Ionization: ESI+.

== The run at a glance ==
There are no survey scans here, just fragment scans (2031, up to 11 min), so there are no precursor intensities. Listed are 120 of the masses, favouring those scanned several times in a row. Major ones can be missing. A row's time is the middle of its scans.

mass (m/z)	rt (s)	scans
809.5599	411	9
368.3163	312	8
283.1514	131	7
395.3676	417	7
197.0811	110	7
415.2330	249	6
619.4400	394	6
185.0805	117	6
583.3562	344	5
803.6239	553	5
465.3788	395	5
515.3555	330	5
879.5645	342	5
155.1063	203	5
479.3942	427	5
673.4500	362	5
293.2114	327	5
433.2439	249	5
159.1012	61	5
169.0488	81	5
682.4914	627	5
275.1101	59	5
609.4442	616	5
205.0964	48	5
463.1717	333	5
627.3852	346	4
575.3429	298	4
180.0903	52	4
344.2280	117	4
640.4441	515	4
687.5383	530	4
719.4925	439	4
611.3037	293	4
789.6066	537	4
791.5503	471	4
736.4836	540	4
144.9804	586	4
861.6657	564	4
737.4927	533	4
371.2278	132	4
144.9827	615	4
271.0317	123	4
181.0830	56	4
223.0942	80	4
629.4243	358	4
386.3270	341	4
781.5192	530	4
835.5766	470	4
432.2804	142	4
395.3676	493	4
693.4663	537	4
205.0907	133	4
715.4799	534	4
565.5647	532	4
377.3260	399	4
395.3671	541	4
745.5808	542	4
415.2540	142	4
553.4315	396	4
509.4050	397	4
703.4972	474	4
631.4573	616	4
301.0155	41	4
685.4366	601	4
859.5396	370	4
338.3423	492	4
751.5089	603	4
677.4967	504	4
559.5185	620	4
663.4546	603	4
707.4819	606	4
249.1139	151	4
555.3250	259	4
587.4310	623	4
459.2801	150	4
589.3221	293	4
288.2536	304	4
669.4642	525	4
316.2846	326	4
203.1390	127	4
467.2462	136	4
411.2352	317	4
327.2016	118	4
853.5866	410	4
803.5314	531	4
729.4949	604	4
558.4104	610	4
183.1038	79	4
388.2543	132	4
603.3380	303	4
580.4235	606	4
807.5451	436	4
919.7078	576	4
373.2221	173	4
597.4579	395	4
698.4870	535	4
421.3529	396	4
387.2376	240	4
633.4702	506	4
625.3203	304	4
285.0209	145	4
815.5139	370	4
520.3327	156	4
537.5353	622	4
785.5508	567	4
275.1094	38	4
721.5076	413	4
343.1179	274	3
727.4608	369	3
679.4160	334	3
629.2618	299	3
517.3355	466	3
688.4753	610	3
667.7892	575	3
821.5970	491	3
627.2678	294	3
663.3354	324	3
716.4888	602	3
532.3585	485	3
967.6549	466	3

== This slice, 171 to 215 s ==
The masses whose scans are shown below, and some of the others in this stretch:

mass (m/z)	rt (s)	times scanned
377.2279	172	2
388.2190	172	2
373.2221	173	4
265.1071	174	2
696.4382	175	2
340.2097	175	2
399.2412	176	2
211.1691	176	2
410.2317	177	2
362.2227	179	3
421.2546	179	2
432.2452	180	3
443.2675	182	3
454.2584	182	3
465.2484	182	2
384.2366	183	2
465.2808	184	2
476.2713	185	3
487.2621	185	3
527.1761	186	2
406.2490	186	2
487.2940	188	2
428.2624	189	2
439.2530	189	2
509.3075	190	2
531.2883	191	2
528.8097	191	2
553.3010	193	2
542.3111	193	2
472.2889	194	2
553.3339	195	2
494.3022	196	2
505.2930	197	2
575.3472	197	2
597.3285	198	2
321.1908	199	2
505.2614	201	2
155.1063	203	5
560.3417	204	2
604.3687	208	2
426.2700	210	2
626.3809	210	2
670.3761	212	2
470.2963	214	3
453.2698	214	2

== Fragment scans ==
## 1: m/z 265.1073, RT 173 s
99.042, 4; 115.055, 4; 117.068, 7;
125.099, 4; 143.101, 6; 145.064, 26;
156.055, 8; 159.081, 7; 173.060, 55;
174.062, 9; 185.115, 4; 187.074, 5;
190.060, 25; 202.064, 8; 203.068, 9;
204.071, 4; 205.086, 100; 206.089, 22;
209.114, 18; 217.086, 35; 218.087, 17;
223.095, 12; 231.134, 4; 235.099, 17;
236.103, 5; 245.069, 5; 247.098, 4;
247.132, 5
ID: Composition C14H17O5+; not identified further. This scan alone may not settle the call. Confidence 0.98.
Peaks:
145.064: C10H9O+ (C4H8O4 lost)
159.081: C11H11O+ (C3H6O4 lost)
187.074: C12H11O2+ (C2H6O3 lost)
205.086: C12H13O3+ (C2H4O2 lost)
217.086: C13H13O3+ (CH4O2 lost)
223.095: C12H15O4+ (C2H2O lost)

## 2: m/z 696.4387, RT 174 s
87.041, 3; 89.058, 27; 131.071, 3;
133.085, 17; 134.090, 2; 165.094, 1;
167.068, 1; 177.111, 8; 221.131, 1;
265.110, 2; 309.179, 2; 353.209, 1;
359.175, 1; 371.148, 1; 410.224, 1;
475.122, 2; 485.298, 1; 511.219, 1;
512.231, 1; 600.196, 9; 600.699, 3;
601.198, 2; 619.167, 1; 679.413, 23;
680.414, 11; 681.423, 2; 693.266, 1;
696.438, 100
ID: Tentative composition C30H66NO16+. This scan alone may not settle the call.

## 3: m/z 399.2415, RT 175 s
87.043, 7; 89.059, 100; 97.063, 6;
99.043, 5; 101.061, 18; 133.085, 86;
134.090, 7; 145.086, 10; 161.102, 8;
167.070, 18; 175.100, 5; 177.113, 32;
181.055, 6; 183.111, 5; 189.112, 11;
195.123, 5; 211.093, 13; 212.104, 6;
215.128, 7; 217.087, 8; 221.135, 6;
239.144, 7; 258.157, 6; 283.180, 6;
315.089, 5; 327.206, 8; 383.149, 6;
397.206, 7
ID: By mass alone: 167.070 C9H11O3+, 145.086 C7H13O3+, 89.059 C4H9O2+, 87.043 C4H7O2+. Often a marker: 89.059 (polyethylene glycol unit); isomers are possible.

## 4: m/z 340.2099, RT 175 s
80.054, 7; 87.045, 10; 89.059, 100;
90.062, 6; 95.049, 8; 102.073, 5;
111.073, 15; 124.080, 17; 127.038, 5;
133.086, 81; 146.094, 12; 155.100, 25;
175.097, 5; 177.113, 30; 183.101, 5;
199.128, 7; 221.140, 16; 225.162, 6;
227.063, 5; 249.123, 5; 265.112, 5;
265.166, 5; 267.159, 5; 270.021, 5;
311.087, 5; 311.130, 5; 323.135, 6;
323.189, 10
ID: By mass alone: 133.086 C6H13O3+, 89.059 C4H9O2+. Often a marker: 133.086 (polyethylene glycol unit), 89.059 (polyethylene glycol unit); isomers are possible.

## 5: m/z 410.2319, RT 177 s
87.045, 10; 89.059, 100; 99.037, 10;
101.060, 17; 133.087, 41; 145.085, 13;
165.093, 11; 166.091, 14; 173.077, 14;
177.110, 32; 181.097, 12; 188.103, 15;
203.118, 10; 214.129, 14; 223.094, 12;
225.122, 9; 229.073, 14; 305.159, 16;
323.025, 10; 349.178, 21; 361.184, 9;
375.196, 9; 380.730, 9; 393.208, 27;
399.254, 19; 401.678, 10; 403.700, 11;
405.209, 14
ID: By mass alone: 101.060 C5H9O2+, 89.059 C4H9O2+. Often a marker: 89.059 (polyethylene glycol unit); isomers are possible.

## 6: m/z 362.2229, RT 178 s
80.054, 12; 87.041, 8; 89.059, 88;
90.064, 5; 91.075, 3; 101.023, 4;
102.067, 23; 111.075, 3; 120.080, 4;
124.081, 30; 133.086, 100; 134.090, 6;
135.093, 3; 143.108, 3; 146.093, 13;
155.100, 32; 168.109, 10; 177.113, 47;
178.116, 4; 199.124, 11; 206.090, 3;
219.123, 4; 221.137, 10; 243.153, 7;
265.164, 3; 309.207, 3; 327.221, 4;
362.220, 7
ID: By mass alone: 133.086 C6H13O3+, 89.059 C4H9O2+. Often a marker: 133.086 (polyethylene glycol unit), 89.059 (polyethylene glycol unit); isomers are possible.

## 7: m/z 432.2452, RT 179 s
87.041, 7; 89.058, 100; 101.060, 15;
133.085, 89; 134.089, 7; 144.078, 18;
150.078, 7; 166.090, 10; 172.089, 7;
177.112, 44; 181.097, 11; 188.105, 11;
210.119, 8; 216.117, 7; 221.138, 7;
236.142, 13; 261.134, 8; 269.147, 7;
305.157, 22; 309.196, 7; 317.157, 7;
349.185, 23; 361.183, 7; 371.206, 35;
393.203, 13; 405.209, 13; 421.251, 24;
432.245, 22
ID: By mass alone: 101.060 C5H9O2+.

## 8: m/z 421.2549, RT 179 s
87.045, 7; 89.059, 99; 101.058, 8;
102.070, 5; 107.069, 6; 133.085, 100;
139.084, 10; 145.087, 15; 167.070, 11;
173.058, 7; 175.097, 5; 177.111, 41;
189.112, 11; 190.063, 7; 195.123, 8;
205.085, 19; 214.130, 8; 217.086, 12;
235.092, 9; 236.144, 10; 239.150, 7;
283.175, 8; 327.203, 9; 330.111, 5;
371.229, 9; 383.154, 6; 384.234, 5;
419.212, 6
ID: By mass alone: 167.070 C9H11O3+, 89.059 C4H9O2+. Often a marker: 89.059 (polyethylene glycol unit); isomers are possible. Candidate ion formulas, none certain: C19H37N2O8+ 0.15.

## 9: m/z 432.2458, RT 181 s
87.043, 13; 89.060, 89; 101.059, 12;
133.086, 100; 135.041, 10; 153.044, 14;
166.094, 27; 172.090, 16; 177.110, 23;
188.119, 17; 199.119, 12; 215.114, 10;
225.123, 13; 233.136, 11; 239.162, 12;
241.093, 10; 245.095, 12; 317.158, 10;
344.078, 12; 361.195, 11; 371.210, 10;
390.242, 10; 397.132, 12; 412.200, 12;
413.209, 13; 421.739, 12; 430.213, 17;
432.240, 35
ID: By mass alone: 133.086 C6H13O3+, 89.060 C4H9O2+. Often a marker: 133.086 (polyethylene glycol unit), 89.060 (polyethylene glycol unit); isomers are possible.

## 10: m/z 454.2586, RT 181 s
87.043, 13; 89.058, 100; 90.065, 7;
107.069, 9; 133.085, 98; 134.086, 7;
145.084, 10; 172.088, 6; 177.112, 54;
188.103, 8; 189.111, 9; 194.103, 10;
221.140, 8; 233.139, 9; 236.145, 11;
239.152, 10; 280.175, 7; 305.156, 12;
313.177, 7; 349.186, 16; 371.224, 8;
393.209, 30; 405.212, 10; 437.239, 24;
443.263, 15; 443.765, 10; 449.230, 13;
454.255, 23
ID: By mass alone: 133.085 C6H13O3+, 107.069 C4H11O3+. Often a marker: 133.085 (polyethylene glycol unit); isomers are possible.

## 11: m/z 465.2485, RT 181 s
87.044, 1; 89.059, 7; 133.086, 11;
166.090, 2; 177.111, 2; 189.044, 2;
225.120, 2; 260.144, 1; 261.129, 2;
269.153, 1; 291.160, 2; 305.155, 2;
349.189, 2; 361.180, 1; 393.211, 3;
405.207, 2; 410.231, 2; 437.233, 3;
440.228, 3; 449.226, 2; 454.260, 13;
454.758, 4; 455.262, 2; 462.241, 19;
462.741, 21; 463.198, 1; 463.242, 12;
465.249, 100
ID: By mass alone: 133.086 C6H13O3+, 89.059 C4H9O2+, 87.044 C4H7O2+. Often a marker: 133.086 (polyethylene glycol unit), 89.059 (polyethylene glycol unit); isomers are possible.

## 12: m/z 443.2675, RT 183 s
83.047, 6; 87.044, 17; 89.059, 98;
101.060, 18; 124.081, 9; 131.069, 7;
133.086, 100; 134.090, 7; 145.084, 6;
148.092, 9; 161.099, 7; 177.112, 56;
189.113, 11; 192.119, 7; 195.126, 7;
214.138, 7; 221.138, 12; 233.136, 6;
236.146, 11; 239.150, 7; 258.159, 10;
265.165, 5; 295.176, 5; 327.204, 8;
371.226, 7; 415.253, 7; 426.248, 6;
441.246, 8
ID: By mass alone: 133.086 C6H13O3+, 101.060 C5H9O2+, 89.059 C4H9O2+, 87.044 C4H7O2+. Often a marker: 133.086 (polyethylene glycol unit), 89.059 (polyethylene glycol unit); isomers are possible.

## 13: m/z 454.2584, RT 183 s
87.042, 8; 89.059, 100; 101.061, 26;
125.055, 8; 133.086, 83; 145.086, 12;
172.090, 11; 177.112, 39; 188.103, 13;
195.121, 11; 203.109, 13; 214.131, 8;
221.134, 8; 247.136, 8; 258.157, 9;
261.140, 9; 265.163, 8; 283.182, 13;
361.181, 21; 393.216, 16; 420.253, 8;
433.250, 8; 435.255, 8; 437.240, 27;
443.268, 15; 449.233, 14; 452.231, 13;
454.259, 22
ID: By mass alone: 133.086 C6H13O3+, 89.059 C4H9O2+. Often a marker: 133.086 (polyethylene glycol unit), 89.059 (polyethylene glycol unit); isomers are possible.

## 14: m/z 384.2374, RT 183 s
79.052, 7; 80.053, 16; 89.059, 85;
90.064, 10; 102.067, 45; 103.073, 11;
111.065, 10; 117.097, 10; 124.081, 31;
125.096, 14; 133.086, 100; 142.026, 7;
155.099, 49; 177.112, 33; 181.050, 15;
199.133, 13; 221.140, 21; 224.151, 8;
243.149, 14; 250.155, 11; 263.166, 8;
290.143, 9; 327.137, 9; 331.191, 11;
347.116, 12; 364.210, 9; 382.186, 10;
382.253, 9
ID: Tentative composition C20H34NO6+. This scan alone may not settle the call. Confidence 0.87.
Peaks:
89.059: C4H9O2+
125.096: C8H13O+
133.086: C6H13O3+
177.112: C8H17O4+
199.133: C11H19O3+ (C9H15NO3 lost)
221.140: C13H19NO2+•
250.155: C15H22O3+•

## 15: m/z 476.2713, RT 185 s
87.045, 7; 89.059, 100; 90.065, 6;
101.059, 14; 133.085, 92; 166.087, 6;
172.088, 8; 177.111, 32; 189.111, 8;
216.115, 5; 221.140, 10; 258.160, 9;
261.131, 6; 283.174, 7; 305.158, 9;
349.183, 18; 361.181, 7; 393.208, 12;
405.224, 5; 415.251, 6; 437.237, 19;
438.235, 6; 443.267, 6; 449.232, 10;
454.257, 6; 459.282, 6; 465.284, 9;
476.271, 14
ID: By mass alone: 133.085 C6H13O3+, 89.059 C4H9O2+. Often a marker: 133.085 (polyethylene glycol unit), 89.059 (polyethylene glycol unit); isomers are possible.

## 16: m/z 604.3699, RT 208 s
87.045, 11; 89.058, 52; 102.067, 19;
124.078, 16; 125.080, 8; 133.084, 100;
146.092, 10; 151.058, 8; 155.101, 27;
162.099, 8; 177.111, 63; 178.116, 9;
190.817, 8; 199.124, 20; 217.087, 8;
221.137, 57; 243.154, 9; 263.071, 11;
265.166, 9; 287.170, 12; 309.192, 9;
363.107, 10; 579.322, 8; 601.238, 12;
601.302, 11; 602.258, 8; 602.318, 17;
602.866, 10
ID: Composition C30H54NO11+; not identified further. This scan alone may not settle the call. Much of the strong signal is not assigned to this ion.

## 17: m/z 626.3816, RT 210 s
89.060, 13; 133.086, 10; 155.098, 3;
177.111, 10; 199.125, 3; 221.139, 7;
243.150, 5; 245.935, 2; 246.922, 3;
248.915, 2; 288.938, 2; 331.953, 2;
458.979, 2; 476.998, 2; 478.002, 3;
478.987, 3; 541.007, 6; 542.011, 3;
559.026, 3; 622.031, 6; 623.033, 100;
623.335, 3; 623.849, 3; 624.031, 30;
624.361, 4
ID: By mass alone: 133.086 C6H13O3+, 89.060 C4H9O2+.

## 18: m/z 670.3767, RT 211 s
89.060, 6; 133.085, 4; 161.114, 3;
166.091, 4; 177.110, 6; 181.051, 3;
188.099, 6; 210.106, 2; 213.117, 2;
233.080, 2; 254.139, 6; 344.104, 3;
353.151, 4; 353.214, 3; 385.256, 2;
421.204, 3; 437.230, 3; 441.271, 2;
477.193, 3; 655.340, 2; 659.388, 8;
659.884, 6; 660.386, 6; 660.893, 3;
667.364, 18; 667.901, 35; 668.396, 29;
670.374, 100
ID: Tentative composition C32H57NNaO12+. Another ion of the same compound would help confirm this.

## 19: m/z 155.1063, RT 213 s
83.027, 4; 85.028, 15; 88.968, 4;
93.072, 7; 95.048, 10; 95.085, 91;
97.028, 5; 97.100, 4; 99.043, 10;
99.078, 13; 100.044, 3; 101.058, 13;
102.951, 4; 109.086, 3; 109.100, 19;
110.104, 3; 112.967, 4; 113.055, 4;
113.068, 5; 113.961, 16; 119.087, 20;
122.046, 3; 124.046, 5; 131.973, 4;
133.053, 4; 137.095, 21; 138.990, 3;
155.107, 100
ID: Ion C9H15O2+, likely [M+H]+ of C9H14O2; structure open. This scan alone may not settle the call. Confidence 0.86.
Peaks:
85.028: C4H5O2+ (C5H10 lost)
95.048: C6H7O+ (C3H8O lost)
95.085: C7H11+ (C2H4O2 lost)
97.028: C5H5O2+ (C4H10 lost)
109.100: C8H13+ (CH2O2 lost)
137.095: C9H13O+ (H2O lost)
155.107: precursor
Structure candidates for C9H14O2 [M+H]+, most likely first:
0.13 5-pent-1-enyloxolan-2-one, CCCC=CC1CCC(=O)O1
0.04 5-(3-methylbut-1-enyl)oxolan-2-one, CC(C)C=CC1CCC(=O)O1
0.83 something else

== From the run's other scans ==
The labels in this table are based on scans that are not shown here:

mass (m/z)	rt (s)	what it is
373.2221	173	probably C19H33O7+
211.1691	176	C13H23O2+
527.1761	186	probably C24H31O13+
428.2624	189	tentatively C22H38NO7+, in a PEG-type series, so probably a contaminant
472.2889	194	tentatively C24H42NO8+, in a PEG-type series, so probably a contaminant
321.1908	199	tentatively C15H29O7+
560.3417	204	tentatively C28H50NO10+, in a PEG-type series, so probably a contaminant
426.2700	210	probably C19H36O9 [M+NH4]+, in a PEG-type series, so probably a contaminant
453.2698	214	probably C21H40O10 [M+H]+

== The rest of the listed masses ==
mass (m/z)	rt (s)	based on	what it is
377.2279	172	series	likely an ethoxylated polymer, one of a series with steps of C2H4O
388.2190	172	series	likely an ethoxylated polymer, one of a series with steps of C2H4O
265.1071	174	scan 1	probably C14H17O5+
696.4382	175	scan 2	tentatively C30H66NO16+, in a PEG-type series, so probably a contaminant
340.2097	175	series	likely an ethoxylated polymer, one of a series with steps of C2H4O
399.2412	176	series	likely an ethoxylated polymer, one of a series with steps of C2H4O
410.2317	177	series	likely an ethoxylated polymer, one of a series with steps of C2H4O
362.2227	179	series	likely an ethoxylated polymer, one of a series with steps of C2H4O
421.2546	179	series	likely an ethoxylated polymer, one of a series with steps of C2H4O
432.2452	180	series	likely an ethoxylated polymer, one of a series with steps of C2H4O
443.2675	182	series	likely an ethoxylated polymer, one of a series with steps of C2H4O
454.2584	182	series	likely an ethoxylated polymer, one of a series with steps of C2H4O
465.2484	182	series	likely an ethoxylated polymer, one of a series with steps of C2H4O
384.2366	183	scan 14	tentatively C20H34NO6+, in a PEG-type series, so probably a contaminant
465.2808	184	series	likely an ethoxylated polymer, one of a series with steps of C2H4O
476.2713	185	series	likely an ethoxylated polymer, one of a series with steps of C2H4O
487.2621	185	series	likely an ethoxylated polymer, one of a series with steps of C2H4O
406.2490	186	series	likely an ethoxylated polymer, one of a series with steps of C2H4O
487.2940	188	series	likely an ethoxylated polymer, one of a series with steps of C2H4O
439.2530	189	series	likely an ethoxylated polymer, one of a series with steps of C2H4O
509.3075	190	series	likely an ethoxylated polymer, one of a series with steps of C2H4O
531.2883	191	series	likely an ethoxylated polymer, one of a series with steps of C2H4O
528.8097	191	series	likely an ethoxylated polymer, one of a series with steps of C2H4O
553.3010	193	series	likely an ethoxylated polymer, one of a series with steps of C2H4O
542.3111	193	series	likely an ethoxylated polymer, one of a series with steps of C2H4O
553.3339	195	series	likely an ethoxylated polymer, one of a series with steps of C2H4O
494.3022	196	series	likely an ethoxylated polymer, one of a series with steps of C2H4O
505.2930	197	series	likely an ethoxylated polymer, one of a series with steps of C2H4O
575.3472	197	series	likely an ethoxylated polymer, one of a series with steps of C2H4O
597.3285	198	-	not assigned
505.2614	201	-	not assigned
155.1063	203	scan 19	probably C9H14O2 [M+H]+
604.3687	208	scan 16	probably C30H54NO11+ (the spectrum may be mixed), in a PEG-type series, so probably a contaminant
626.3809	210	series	likely an ethoxylated polymer, one of a series with steps of C2H4O
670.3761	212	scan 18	tentatively C32H57NNaO12+, in a PEG-type series, so probably a contaminant
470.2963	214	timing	probably [M+NH4]+ of the molecule that gives 453.2698 (C21H40O10)

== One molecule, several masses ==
- At 214 s, 2 masses probably come from one molecule, C21H40O10: 453.2698 [M+H]+ and 470.2963 [M+NH4]+.